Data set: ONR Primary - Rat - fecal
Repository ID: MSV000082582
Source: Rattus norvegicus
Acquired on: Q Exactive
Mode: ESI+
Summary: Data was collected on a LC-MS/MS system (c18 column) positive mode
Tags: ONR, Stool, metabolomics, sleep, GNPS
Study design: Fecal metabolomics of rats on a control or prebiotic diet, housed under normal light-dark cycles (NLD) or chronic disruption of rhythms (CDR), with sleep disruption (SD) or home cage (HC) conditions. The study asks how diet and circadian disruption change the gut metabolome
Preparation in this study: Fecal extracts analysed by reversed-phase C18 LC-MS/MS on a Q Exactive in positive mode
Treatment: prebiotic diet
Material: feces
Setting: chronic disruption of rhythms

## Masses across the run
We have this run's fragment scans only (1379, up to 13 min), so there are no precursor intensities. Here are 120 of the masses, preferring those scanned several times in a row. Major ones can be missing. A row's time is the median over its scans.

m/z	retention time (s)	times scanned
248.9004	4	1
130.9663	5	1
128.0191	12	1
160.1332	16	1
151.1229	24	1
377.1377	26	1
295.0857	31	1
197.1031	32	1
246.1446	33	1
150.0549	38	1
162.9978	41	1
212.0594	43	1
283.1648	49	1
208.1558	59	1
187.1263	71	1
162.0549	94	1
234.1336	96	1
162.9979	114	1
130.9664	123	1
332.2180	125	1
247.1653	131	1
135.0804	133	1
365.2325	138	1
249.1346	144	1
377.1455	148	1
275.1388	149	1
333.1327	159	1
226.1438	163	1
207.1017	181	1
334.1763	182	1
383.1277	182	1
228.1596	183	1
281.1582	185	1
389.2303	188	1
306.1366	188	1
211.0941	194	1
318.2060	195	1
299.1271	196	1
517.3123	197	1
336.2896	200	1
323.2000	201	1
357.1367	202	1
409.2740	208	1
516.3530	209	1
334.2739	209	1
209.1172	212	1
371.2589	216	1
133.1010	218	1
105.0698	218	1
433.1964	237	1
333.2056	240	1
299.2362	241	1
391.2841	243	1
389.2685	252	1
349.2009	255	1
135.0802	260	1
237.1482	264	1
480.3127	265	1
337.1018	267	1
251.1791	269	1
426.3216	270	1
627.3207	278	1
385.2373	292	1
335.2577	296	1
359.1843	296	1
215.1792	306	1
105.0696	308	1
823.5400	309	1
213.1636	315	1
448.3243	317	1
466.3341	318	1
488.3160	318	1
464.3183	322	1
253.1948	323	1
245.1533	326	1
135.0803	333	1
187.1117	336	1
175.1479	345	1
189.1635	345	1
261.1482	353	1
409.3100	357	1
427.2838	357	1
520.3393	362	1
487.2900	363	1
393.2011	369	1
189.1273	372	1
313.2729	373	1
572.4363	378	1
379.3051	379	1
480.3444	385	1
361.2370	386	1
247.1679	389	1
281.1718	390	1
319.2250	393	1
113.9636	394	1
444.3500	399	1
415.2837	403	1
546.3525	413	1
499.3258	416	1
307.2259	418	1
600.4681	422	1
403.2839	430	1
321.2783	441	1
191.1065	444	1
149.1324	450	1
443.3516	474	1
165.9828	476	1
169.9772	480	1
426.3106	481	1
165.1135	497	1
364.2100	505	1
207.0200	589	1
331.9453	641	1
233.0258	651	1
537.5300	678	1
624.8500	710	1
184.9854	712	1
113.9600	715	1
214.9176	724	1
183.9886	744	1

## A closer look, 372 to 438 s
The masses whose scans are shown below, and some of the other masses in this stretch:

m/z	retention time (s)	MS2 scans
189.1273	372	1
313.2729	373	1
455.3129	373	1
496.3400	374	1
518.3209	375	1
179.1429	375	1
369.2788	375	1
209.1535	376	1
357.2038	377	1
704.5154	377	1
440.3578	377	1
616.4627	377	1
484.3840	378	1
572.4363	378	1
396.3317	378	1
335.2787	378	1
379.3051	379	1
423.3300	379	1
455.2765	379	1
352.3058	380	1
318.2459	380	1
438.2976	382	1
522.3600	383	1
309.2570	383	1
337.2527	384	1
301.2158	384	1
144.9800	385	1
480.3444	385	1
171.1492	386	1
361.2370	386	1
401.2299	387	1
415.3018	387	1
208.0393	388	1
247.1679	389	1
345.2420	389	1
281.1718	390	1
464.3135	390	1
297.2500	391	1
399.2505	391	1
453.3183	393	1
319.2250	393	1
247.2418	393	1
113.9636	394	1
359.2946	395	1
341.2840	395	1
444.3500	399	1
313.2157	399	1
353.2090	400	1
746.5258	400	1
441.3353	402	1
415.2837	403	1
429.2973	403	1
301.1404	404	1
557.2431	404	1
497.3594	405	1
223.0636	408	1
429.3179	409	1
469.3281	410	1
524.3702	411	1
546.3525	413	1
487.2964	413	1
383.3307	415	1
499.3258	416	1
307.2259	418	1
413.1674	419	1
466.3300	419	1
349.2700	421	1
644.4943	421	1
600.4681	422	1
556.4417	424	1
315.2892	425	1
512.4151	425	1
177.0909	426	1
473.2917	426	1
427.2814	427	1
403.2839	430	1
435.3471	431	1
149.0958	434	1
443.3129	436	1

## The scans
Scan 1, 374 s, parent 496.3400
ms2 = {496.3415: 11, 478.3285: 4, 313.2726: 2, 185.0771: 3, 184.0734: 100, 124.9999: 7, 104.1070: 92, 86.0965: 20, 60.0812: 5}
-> [M+H]+ of LPC 16:0, C24H50NO7P (rule-based lipid annotation).
Fragment ions: 60.0812 C3H10N+; 86.0965 C5H12N+; 104.1070 C5H14NO+; 124.9999 C2H6O4P+; 184.0734 C5H15NO4P+; 478.3285 C24H49NO6P+ loss of H2O; 496.3415 C24H51NO7P+ (precursor)

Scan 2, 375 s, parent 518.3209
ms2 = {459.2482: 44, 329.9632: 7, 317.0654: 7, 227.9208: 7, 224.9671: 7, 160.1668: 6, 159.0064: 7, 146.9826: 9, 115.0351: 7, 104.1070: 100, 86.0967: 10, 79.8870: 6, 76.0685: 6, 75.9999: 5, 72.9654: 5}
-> Appears at about the same time as scan 1, and the two masses fit one molecule, C24H50NO7P, as [M+H]+ there and [M+Na]+ here. A weak lead: LPC 16:0, C24H50NO7P, [M+Na]+. (p = 0.70).
Fragment ions: 86.0967 C5H12N+; 104.1070 C5H14NO+; 146.9826 C2H5NaO4P+; 459.2482 C21H41NaO7P+ loss of C3H9N

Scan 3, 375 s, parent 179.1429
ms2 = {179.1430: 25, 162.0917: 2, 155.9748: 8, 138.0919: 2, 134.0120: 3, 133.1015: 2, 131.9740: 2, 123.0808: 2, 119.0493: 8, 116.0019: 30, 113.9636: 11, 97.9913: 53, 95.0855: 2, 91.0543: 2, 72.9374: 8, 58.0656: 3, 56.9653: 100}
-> Ion formula C12H19O+; adduct and structure open. A better scan would help confirm this. Much of the strong signal is not assigned to this ion.

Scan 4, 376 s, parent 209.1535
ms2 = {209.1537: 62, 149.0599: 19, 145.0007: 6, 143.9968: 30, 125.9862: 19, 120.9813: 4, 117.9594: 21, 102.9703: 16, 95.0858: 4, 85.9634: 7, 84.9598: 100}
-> Ion formula C13H21O2+; adduct and structure open. A better scan would help confirm this. Much of the strong signal is not assigned to this ion.

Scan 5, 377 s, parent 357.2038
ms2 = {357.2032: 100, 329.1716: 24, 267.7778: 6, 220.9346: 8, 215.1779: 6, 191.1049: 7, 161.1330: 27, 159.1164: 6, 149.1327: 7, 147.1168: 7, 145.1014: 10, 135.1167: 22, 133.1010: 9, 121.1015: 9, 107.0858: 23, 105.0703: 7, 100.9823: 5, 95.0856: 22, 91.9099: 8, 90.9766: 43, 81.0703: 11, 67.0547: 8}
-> Likely formula C20H30O4 ([M+Na]+, ion C20H30NaO4+). A better scan would help confirm this. (p = 0.72).
Fragment ions: 67.0547 C5H7+; 81.0703 C6H9+; 95.0856 C7H11+; 105.0703 C8H9+; 107.0858 C8H11+; 121.1015 C9H13+; 133.1010 C10H13+; 135.1167 C10H15+; 145.1014 C11H13+; 147.1168 C11H15+; 149.1327 C11H17+; 159.1164 C12H15+ loss of C8H15NaO4; 161.1330 C12H17+ loss of C8H13NaO4; 191.1049 C10H16NaO2+ loss of C10H14O2; 329.1716 C18H26NaO4+ loss of C2H4; 357.2032 C20H30NaO4+ (precursor)

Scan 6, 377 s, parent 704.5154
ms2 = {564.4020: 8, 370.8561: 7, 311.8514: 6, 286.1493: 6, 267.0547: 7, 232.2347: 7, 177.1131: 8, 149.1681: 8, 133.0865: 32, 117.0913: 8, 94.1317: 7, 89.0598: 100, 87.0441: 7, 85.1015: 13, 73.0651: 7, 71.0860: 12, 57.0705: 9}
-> [M+NH4]+ of C34H70O13; a weak lead is CCCCCCCCCCOCCOCCOCCOCCOCCOCCOCCOCCOCCOCCOCCOCCO or something close to it. (p = 0.56).
Fragment ions: 57.0705 C4H9+; 71.0860 C5H11+; 73.0651 C4H9O+; 85.1015 C6H13+; 87.0441 C4H7O2+; 89.0598 C4H9O2+; 117.0913 C6H13O2+; 133.0865 C6H13O3+; 177.1131 C8H17O4+; 286.1493 C10H24NO8+

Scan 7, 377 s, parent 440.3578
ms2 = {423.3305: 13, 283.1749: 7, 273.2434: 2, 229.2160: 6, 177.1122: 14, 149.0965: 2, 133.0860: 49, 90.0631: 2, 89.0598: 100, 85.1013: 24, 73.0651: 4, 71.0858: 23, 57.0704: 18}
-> [M+NH4]+ of C22H46O7; a weak lead is CCCCCCCCCCOCCOCCOCCOCCOCCOCCO or something close to it. (p = 0.64).
Fragment ions: 57.0704 C4H9+; 71.0858 C5H11+; 73.0651 C4H9O+; 85.1013 C6H13+; 89.0598 C4H9O2+; 133.0860 C6H13O3+; 177.1122 C8H17O4+; 229.2160 C14H29O2+; 283.1749 C12H27O7+ loss of C10H23N; 423.3305 C22H47O7+ loss of NH3

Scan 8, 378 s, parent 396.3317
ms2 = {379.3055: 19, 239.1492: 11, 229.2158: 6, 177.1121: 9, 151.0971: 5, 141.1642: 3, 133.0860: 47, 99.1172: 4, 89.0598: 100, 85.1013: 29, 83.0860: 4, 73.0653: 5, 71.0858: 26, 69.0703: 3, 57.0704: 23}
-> [M+NH4]+ of C20H42O6; a weak lead is 2-[2-[2-[2-(2-decoxyethoxy)ethoxy]ethoxy]ethoxy]ethanol, CCCCCCCCCCOCCOCCOCCOCCOCCO or something close to it. (p = 0.53). Likely class: Organooxygen compounds.
Fragment ions: 57.0704 C4H9+; 71.0858 C5H11+; 73.0653 C4H9O+; 85.1013 C6H13+; 89.0598 C4H9O2+; 133.0860 C6H13O3+; 151.0971 C6H15O4+; 177.1121 C8H17O4+; 239.1492 C10H23O6+ loss of C10H23N; 379.3055 C20H43O6+ loss of NH3

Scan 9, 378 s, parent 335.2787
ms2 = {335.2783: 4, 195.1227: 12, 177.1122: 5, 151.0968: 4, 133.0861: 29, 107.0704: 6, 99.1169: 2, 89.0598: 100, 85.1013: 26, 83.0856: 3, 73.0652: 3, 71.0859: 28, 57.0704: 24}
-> [M+H]+ of C18H38O5; a weak lead is 2-[2-[2-(2-decoxyethoxy)ethoxy]ethoxy]ethanol, CCCCCCCCCCOCCOCCOCCOCCO or something close to it. (p = 0.70).
Fragment ions: 57.0704 C4H9+; 71.0859 C5H11+; 85.1013 C6H13+; 107.0704 C4H11O3+; 151.0968 C6H15O4+ loss of C12H24O; 195.1227 C8H19O5+ loss of C10H20; 335.2783 C18H39O5+ (precursor)

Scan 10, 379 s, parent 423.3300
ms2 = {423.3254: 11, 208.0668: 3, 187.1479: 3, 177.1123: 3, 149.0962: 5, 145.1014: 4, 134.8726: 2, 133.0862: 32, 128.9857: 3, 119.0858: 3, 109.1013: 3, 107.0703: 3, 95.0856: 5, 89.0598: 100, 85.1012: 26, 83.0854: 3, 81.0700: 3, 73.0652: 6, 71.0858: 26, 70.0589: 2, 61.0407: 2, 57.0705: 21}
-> Elutes with scan 7, and together they fit one molecule, C22H46O7, as [M+NH4]+ there and [M+H]+ here. [M+H]+ of C22H46O7; a weak lead is CCCCCCCCCCOCCOCCOCCOCCOCCOCCO or something close to it. (p = 0.59).
Fragment ions: 57.0705 C4H9+; 71.0858 C5H11+; 73.0652 C4H9O+; 85.1012 C6H13+; 89.0598 C4H9O2+; 95.0856 C7H11+; 133.0862 C6H13O3+; 149.0962 C10H13O+

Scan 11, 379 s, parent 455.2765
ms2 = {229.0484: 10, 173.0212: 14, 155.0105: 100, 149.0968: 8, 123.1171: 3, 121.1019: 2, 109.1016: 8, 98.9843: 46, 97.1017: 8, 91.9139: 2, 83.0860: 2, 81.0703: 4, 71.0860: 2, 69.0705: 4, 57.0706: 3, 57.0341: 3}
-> A weak lead: LPG O-15:1, C21H43O8P, [M+H]+. (p = 0.50).
Fragment ions: 69.0705 C5H9+; 97.1017 C7H13+; 98.9843 H4O4P+; 109.1016 C8H13+; 149.0968 C10H13O+; 155.0105 C3H8O5P+; 173.0212 C3H10O6P+

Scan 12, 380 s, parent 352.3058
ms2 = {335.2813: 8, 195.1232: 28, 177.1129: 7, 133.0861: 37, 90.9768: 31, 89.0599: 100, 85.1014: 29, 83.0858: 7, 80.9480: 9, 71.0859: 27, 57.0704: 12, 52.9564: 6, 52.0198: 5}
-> Comes out with scan 9, and together they fit one molecule, C18H38O5, as [M+H]+ there and [M+NH4]+ here. [M+NH4]+ of C18H38O5; a weak lead is 2-[2-[2-(2-decoxyethoxy)ethoxy]ethoxy]ethanol, CCCCCCCCCCOCCOCCOCCOCCO or something close to it. (p = 0.62).
Fragment ions: 57.0704 C4H9+; 71.0859 C5H11+; 83.0858 C6H11+; 85.1014 C6H13+; 195.1232 C8H19O5+ loss of C10H23N

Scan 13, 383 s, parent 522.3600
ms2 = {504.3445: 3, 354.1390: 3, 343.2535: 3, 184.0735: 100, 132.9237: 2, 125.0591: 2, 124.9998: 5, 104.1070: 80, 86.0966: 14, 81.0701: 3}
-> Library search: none. Formula: undetermined. Small ions: 104.1070 C5H14NO+, 86.0966 C5H12N+. Possible markers: 104.1070 (choline).

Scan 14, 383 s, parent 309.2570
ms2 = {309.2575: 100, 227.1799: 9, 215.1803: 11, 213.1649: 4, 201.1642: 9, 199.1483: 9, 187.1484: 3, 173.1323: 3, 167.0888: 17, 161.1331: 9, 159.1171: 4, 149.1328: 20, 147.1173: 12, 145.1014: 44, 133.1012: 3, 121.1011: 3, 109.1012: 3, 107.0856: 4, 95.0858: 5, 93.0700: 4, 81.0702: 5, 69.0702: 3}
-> Best ion formula, uncertain: C23H33+. (p = 0.58).
Fragment ions: 69.0702 C5H9+; 81.0702 C6H9+; 93.0700 C7H9+; 95.0858 C7H11+; 107.0856 C8H11+; 109.1012 C8H13+; 121.1011 C9H13+ loss of C14H20; 133.1012 C10H13+ loss of C13H20; 145.1014 C11H13+ loss of C12H20; 147.1173 C11H15+ loss of C12H18; 149.1328 C11H17+ loss of C12H16; 159.1171 C12H15+ loss of C11H18; 161.1331 C12H17+ loss of C11H16; 173.1323 C13H17+ loss of C10H16; 187.1484 C14H19+ loss of C9H14; 199.1483 C15H19+ loss of C8H14; 201.1642 C15H21+ loss of C8H12; 213.1649 C16H21+ loss of C7H12; 215.1803 C16H23+ loss of C7H10; 227.1799 C17H23+ loss of C6H10; 309.2575 C23H33+ (precursor)

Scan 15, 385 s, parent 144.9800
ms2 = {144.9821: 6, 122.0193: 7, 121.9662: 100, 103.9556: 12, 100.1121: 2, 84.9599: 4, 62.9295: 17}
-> Likely inorganic or metal-containing ion. (p = 0.80)

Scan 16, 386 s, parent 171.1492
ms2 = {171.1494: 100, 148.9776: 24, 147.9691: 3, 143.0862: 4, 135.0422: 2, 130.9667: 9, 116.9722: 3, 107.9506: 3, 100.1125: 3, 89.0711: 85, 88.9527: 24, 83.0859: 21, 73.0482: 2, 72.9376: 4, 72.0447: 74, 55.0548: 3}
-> Tentatively 3-Cyclohexyl-1,1-dimethylurea, CN(C)C(=O)NC1CCCCC1 (C9H18N2O, [M+H]+). (p = 0.58).
Fragment ions: 72.0447 C3H6NO+ loss of C6H13N; 83.0859 C6H11+ loss of C3H8N2O; 89.0711 C3H9N2O+ loss of C6H10; 171.1494 C9H19N2O+ (precursor)
Possible structures for C9H18N2O [M+H]+ (probability): 3-Cyclohexyl-1,1-dimethylurea, CN(C)C(=O)NC1CCCCC1 (0.58); none of these (0.42)

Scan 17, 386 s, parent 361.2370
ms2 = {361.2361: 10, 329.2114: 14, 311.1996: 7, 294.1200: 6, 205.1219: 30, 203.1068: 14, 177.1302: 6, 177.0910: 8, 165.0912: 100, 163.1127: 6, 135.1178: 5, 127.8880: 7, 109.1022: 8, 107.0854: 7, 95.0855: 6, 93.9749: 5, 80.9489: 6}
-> Likely formula C22H32O4 ([M+H]+, ion C22H33O4+). (p = 0.89).
Fragment ions: 95.0855 C7H11+; 107.0854 C8H11+; 109.1022 C8H13+; 135.1178 C10H15+; 163.1127 C11H15O+ loss of C11H18O3; 165.0912 C10H13O2+ loss of C12H20O2; 177.0910 C11H13O2+ loss of C11H20O2; 203.1068 C13H15O2+ loss of C9H18O2; 205.1219 C13H17O2+ loss of C9H16O2; 311.1996 C21H27O2+; 329.2114 C21H29O3+ loss of CH4O; 361.2361 C22H33O4+ (precursor)
Possible structures for C22H32O4 [M+H]+ (probability): COC(=O)CCC(C)=CCCC1(C)CCc2c(C)c(O)c(C)c(C)c2O1 (in silico) (0.19); none of these (0.81)

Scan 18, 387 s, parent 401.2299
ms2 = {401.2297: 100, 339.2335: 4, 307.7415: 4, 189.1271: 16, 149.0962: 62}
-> Best ion formula, uncertain: C22H34NaO5+. (p = 0.88).
Fragment ions: 149.0962 C10H13O+; 189.1271 C13H17O+; 401.2297 C22H34NaO5+ (precursor)

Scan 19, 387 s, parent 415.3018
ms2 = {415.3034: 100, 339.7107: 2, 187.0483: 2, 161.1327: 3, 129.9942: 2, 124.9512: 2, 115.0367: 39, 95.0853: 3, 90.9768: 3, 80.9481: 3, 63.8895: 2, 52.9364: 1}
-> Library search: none. Formula: undetermined. Small ions: 161.1327 C12H17+, 95.0853 C7H11+.

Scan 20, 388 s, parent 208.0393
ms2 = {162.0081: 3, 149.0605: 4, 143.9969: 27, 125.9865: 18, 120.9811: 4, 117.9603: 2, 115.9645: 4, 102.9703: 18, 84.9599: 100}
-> Probably not a sample metabolite as such: calcium adduct ion, CaC7H10N3O2+. (p = 0.80)

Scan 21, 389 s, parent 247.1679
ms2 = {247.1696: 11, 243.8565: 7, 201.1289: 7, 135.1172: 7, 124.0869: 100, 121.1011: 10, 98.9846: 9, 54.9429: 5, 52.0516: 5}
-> Best ion formula, uncertain: C16H23O2+. Possibly formed in the source.

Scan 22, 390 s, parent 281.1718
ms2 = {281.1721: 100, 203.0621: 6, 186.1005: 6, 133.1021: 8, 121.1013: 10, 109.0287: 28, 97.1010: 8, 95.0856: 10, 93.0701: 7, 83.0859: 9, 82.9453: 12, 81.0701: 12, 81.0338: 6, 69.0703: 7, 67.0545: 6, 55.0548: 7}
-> Best ion formula, uncertain: C14H26NaO4+. This ion alone may not settle the call. (p = 0.88).
Fragment ions: 55.0548 C4H7+; 67.0545 C5H7+; 69.0703 C5H9+; 81.0338 C5H5O+; 81.0701 C6H9+; 83.0859 C6H11+ loss of C8H15NaO4; 93.0701 C7H9+; 95.0856 C7H11+ loss of C7H15NaO4; 97.1010 C7H13+ loss of C7H13NaO4; 109.0287 C6H5O2+; 121.1013 C9H13+; 133.1021 C10H13+; 281.1721 C14H26NaO4+ (precursor)

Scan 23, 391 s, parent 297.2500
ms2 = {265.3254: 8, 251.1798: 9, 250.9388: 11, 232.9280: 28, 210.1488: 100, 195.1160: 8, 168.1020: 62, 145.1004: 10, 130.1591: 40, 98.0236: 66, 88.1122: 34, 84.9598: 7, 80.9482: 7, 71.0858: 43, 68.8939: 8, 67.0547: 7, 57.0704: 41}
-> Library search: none. Formula: undetermined. Small ions: 130.1591 C8H20N+, 88.1122 C5H14N+, 71.0858 C5H11+, 67.0547 C5H7+, 57.0704 C4H9+.

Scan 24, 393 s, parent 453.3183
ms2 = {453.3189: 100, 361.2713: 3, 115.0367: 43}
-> Likely formula C24H46O6 ([M+Na]+, ion C24H46NaO6+). (p = 0.71).
Fragment ions: 115.0367 C3H8NaO3+; 361.2713 C21H38NaO3+ loss of C3H8O3; 453.3189 C24H46NaO6+ (precursor)

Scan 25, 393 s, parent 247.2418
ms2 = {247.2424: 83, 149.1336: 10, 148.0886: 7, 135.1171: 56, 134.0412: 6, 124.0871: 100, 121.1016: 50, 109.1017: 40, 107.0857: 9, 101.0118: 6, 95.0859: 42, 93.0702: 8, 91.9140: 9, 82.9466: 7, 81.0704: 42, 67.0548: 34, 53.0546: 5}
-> Ion formula C18H31+; adduct and structure open. (p = 1.00).
Fragment ions: 67.0548 C5H7+ loss of C13H24; 81.0704 C6H9+ loss of C12H22; 93.0702 C7H9+ loss of C11H22; 95.0859 C7H11+ loss of C11H20; 107.0857 C8H11+ loss of C10H20; 109.1017 C8H13+ loss of C10H18; 121.1016 C9H13+ loss of C9H18; 135.1171 C10H15+ loss of C8H16; 149.1336 C11H17+ loss of C7H14; 247.2424 C18H31+ (precursor)

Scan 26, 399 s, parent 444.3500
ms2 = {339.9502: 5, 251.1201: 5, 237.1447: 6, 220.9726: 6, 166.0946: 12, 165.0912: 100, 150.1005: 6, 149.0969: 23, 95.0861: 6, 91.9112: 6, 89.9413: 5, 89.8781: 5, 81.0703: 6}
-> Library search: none. Candidate ion formulas, none certain: C25H50NO3S+, score 0.23. Small ions: 95.0861 C7H11+, 81.0703 C6H9+.

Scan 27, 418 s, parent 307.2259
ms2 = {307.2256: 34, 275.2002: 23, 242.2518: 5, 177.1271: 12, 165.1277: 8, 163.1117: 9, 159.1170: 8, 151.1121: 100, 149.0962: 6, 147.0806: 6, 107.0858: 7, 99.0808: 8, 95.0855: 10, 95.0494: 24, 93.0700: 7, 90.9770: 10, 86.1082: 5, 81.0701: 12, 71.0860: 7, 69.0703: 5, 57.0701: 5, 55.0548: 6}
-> Best ion formula, uncertain: C19H31O3+. (p = 0.77).
Fragment ions: 55.0548 C4H7+; 57.0701 C4H9+; 69.0703 C5H9+; 71.0860 C5H11+; 81.0701 C6H9+; 93.0700 C7H9+; 95.0494 C6H7O+; 95.0855 C7H11+; 99.0808 C6H11O+; 107.0858 C8H11+; 147.0806 C10H11O+ loss of C9H20O2; 149.0962 C10H13O+ loss of C9H18O2; 151.1121 C10H15O+ loss of C9H16O2; 159.1170 C12H15+ loss of C7H16O3; 163.1117 C11H15O+ loss of C8H16O2; 165.1277 C11H17O+ loss of C8H14O2; 177.1271 C12H17O+ loss of C7H14O2; 275.2002 C18H27O2+ loss of CH4O; 307.2256 C19H31O3+ (precursor)

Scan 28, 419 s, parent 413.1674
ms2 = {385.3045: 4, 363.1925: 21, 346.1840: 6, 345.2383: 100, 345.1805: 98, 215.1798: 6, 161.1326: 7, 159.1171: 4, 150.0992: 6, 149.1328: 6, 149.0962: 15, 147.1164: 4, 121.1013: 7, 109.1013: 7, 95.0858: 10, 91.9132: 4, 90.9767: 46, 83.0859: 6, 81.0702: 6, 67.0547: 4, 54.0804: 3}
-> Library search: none. Formula: undetermined. Small ions: 161.1326 C12H17+, 149.1328 C11H17+, 149.0962 C10H13O+, 121.1013 C9H13+, 109.1013 C8H13+, 95.0858 C7H11+, 83.0859 C6H11+, 81.0702 C6H9+.

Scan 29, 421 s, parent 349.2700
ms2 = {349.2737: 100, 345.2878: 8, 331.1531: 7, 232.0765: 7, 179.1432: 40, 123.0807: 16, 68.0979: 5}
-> Best ion formula, uncertain: C20H38NaO3+. This ion alone may not settle the call. (p = 0.51).
Fragment ions: 123.0807 C8H11O+; 179.1432 C12H19O+; 349.2737 C20H38NaO3+ (precursor)

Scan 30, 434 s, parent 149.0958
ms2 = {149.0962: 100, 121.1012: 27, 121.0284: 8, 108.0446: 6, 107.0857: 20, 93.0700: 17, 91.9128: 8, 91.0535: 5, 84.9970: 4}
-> Ion formula C10H13O+; adduct and structure open. A better scan would help confirm this. (p = 0.97).
Fragment ions: 91.0535 C7H7+ loss of C3H6O; 93.0700 C7H9+ loss of C3H4O; 107.0857 C8H11+ loss of C2H2O; 121.1012 C9H13+ loss of CO; 149.0962 C10H13O+ (precursor)

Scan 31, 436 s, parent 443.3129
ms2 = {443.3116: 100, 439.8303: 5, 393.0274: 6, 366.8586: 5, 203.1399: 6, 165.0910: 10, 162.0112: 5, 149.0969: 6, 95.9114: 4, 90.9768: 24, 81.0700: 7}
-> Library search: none. Formula: undetermined. Small ions: 149.0969 C10H13O+, 81.0700 C6H9+.

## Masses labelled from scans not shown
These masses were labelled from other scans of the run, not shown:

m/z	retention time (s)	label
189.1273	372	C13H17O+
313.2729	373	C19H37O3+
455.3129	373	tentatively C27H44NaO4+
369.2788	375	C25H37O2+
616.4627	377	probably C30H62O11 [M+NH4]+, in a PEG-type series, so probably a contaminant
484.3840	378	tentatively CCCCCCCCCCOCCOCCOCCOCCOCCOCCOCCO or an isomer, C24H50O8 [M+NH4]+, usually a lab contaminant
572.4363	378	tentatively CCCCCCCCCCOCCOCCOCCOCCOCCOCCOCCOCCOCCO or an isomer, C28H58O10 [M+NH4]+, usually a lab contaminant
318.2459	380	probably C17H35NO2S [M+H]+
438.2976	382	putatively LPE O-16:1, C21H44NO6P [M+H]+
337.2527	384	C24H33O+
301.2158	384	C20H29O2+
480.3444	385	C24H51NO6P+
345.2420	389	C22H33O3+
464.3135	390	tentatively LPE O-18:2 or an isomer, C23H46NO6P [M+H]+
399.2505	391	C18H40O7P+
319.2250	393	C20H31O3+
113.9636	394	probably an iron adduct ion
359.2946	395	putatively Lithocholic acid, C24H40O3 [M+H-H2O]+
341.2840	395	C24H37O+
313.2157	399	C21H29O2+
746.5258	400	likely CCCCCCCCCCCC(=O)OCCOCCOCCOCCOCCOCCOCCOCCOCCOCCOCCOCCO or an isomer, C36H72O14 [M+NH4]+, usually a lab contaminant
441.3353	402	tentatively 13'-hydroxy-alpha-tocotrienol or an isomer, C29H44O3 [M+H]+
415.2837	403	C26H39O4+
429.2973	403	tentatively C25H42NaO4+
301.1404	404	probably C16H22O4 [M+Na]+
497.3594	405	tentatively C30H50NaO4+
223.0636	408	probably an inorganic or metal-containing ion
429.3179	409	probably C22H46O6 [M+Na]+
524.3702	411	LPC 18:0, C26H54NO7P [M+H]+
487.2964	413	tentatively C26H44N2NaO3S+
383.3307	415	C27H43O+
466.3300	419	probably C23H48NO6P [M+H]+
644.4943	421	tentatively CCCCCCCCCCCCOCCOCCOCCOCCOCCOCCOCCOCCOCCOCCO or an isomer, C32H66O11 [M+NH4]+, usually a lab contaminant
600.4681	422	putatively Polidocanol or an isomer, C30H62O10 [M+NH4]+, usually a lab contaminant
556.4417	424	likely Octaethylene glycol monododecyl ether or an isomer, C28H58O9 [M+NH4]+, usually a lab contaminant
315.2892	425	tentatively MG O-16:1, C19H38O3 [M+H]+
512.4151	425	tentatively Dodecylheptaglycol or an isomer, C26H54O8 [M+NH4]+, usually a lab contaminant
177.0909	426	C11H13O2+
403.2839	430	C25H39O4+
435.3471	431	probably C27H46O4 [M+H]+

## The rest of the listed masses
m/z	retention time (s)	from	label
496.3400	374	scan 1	LPC 16:0, C24H50NO7P [M+H]+
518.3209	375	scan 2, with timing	probably [M+Na]+ of the molecule that gives 496.3400 (LPC 16:0)
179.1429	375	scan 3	probably C12H19O+ (the spectrum may be mixed)
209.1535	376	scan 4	probably C13H21O2+ (the spectrum may be mixed)
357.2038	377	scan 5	probably C20H30O4 [M+Na]+
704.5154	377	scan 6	tentatively CCCCCCCCCCOCCOCCOCCOCCOCCOCCOCCOCCOCCOCCOCCOCCO or an isomer, C34H70O13 [M+NH4]+, usually a lab contaminant
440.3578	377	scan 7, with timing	probably [M+NH4]+ of the molecule that gives 423.3300 (tentatively CCCCCCCCCCOCCOCCOCCOCCOCCOCCO or an isomer), usually a lab contaminant
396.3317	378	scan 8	tentatively 2-[2-[2-[2-(2-decoxyethoxy)ethoxy]ethoxy]ethoxy]ethanol or an isomer, C20H42O6 [M+NH4]+, usually a lab contaminant
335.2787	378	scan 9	tentatively 2-[2-[2-(2-decoxyethoxy)ethoxy]ethoxy]ethanol or an isomer, C18H38O5 [M+H]+, usually a lab contaminant
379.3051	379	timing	probably [M+H]+ of the molecule that gives 396.3317 (C20H42O6), usually a lab contaminant
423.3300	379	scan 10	tentatively CCCCCCCCCCOCCOCCOCCOCCOCCOCCO or an isomer, C22H46O7 [M+H]+, usually a lab contaminant
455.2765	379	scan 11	tentatively LPG O-15:1, C21H43O8P [M+H]+
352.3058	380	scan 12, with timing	probably [M+NH4]+ of the molecule that gives 335.2787 (C18H38O5), usually a lab contaminant
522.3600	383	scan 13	unassigned
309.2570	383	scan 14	tentatively C23H33+
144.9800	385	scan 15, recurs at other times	probably an inorganic or metal-containing ion (perhaps background, or a peak's tail)
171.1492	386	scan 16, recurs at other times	tentatively 3-Cyclohexyl-1,1-dimethylurea, C9H18N2O [M+H]+ (perhaps background, or a peak's tail)
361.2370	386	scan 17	probably C22H32O4 [M+H]+
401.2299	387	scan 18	tentatively C22H34NaO5+
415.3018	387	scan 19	unassigned
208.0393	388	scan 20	probably a calcium adduct ion
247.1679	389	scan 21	tentatively C16H23O2+
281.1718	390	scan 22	tentatively C14H26NaO4+
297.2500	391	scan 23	unassigned
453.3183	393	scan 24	probably C24H46O6 [M+Na]+
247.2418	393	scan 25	C18H31+
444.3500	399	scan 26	unassigned
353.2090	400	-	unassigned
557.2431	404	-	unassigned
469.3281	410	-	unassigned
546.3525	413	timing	probably [M+Na]+ of the molecule that gives 524.3702 (LPC 18:0)
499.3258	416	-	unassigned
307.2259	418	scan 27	tentatively C19H31O3+
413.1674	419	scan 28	unassigned
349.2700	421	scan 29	tentatively C20H38NaO3+
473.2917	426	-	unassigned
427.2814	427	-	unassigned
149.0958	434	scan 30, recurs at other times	probably C10H13O+ (perhaps background, or a peak's tail)
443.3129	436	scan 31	unassigned

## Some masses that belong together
- At 374 s, 2 masses probably come from one molecule, LPC 16:0 (C24H50NO7P): 496.3400 [M+H]+ and 518.3209 [M+Na]+.
- At 378 s, 2 masses probably come from one molecule, tentatively 2-[2-[2-[2-(2-decoxyethoxy)ethoxy]ethoxy]ethoxy]ethanol or an isomer (C20H42O6), usually a lab contaminant: 396.3317 [M+NH4]+ and 379.3051 [M+H]+.
- At 378 s, 2 masses probably come from one molecule, tentatively 2-[2-[2-(2-decoxyethoxy)ethoxy]ethoxy]ethanol or an isomer (C18H38O5), usually a lab contaminant: 335.2787 [M+H]+ and 352.3058 [M+NH4]+.
- At 379 s, 2 masses probably come from one molecule, tentatively CCCCCCCCCCOCCOCCOCCOCCOCCOCCO or an isomer (C22H46O7), usually a lab contaminant: 423.3300 [M+H]+ and 440.3578 [M+NH4]+.
- At 411 s, 2 masses probably come from one molecule, LPC 18:0 (C26H54NO7P): 524.3702 [M+H]+ and 546.3525 [M+Na]+.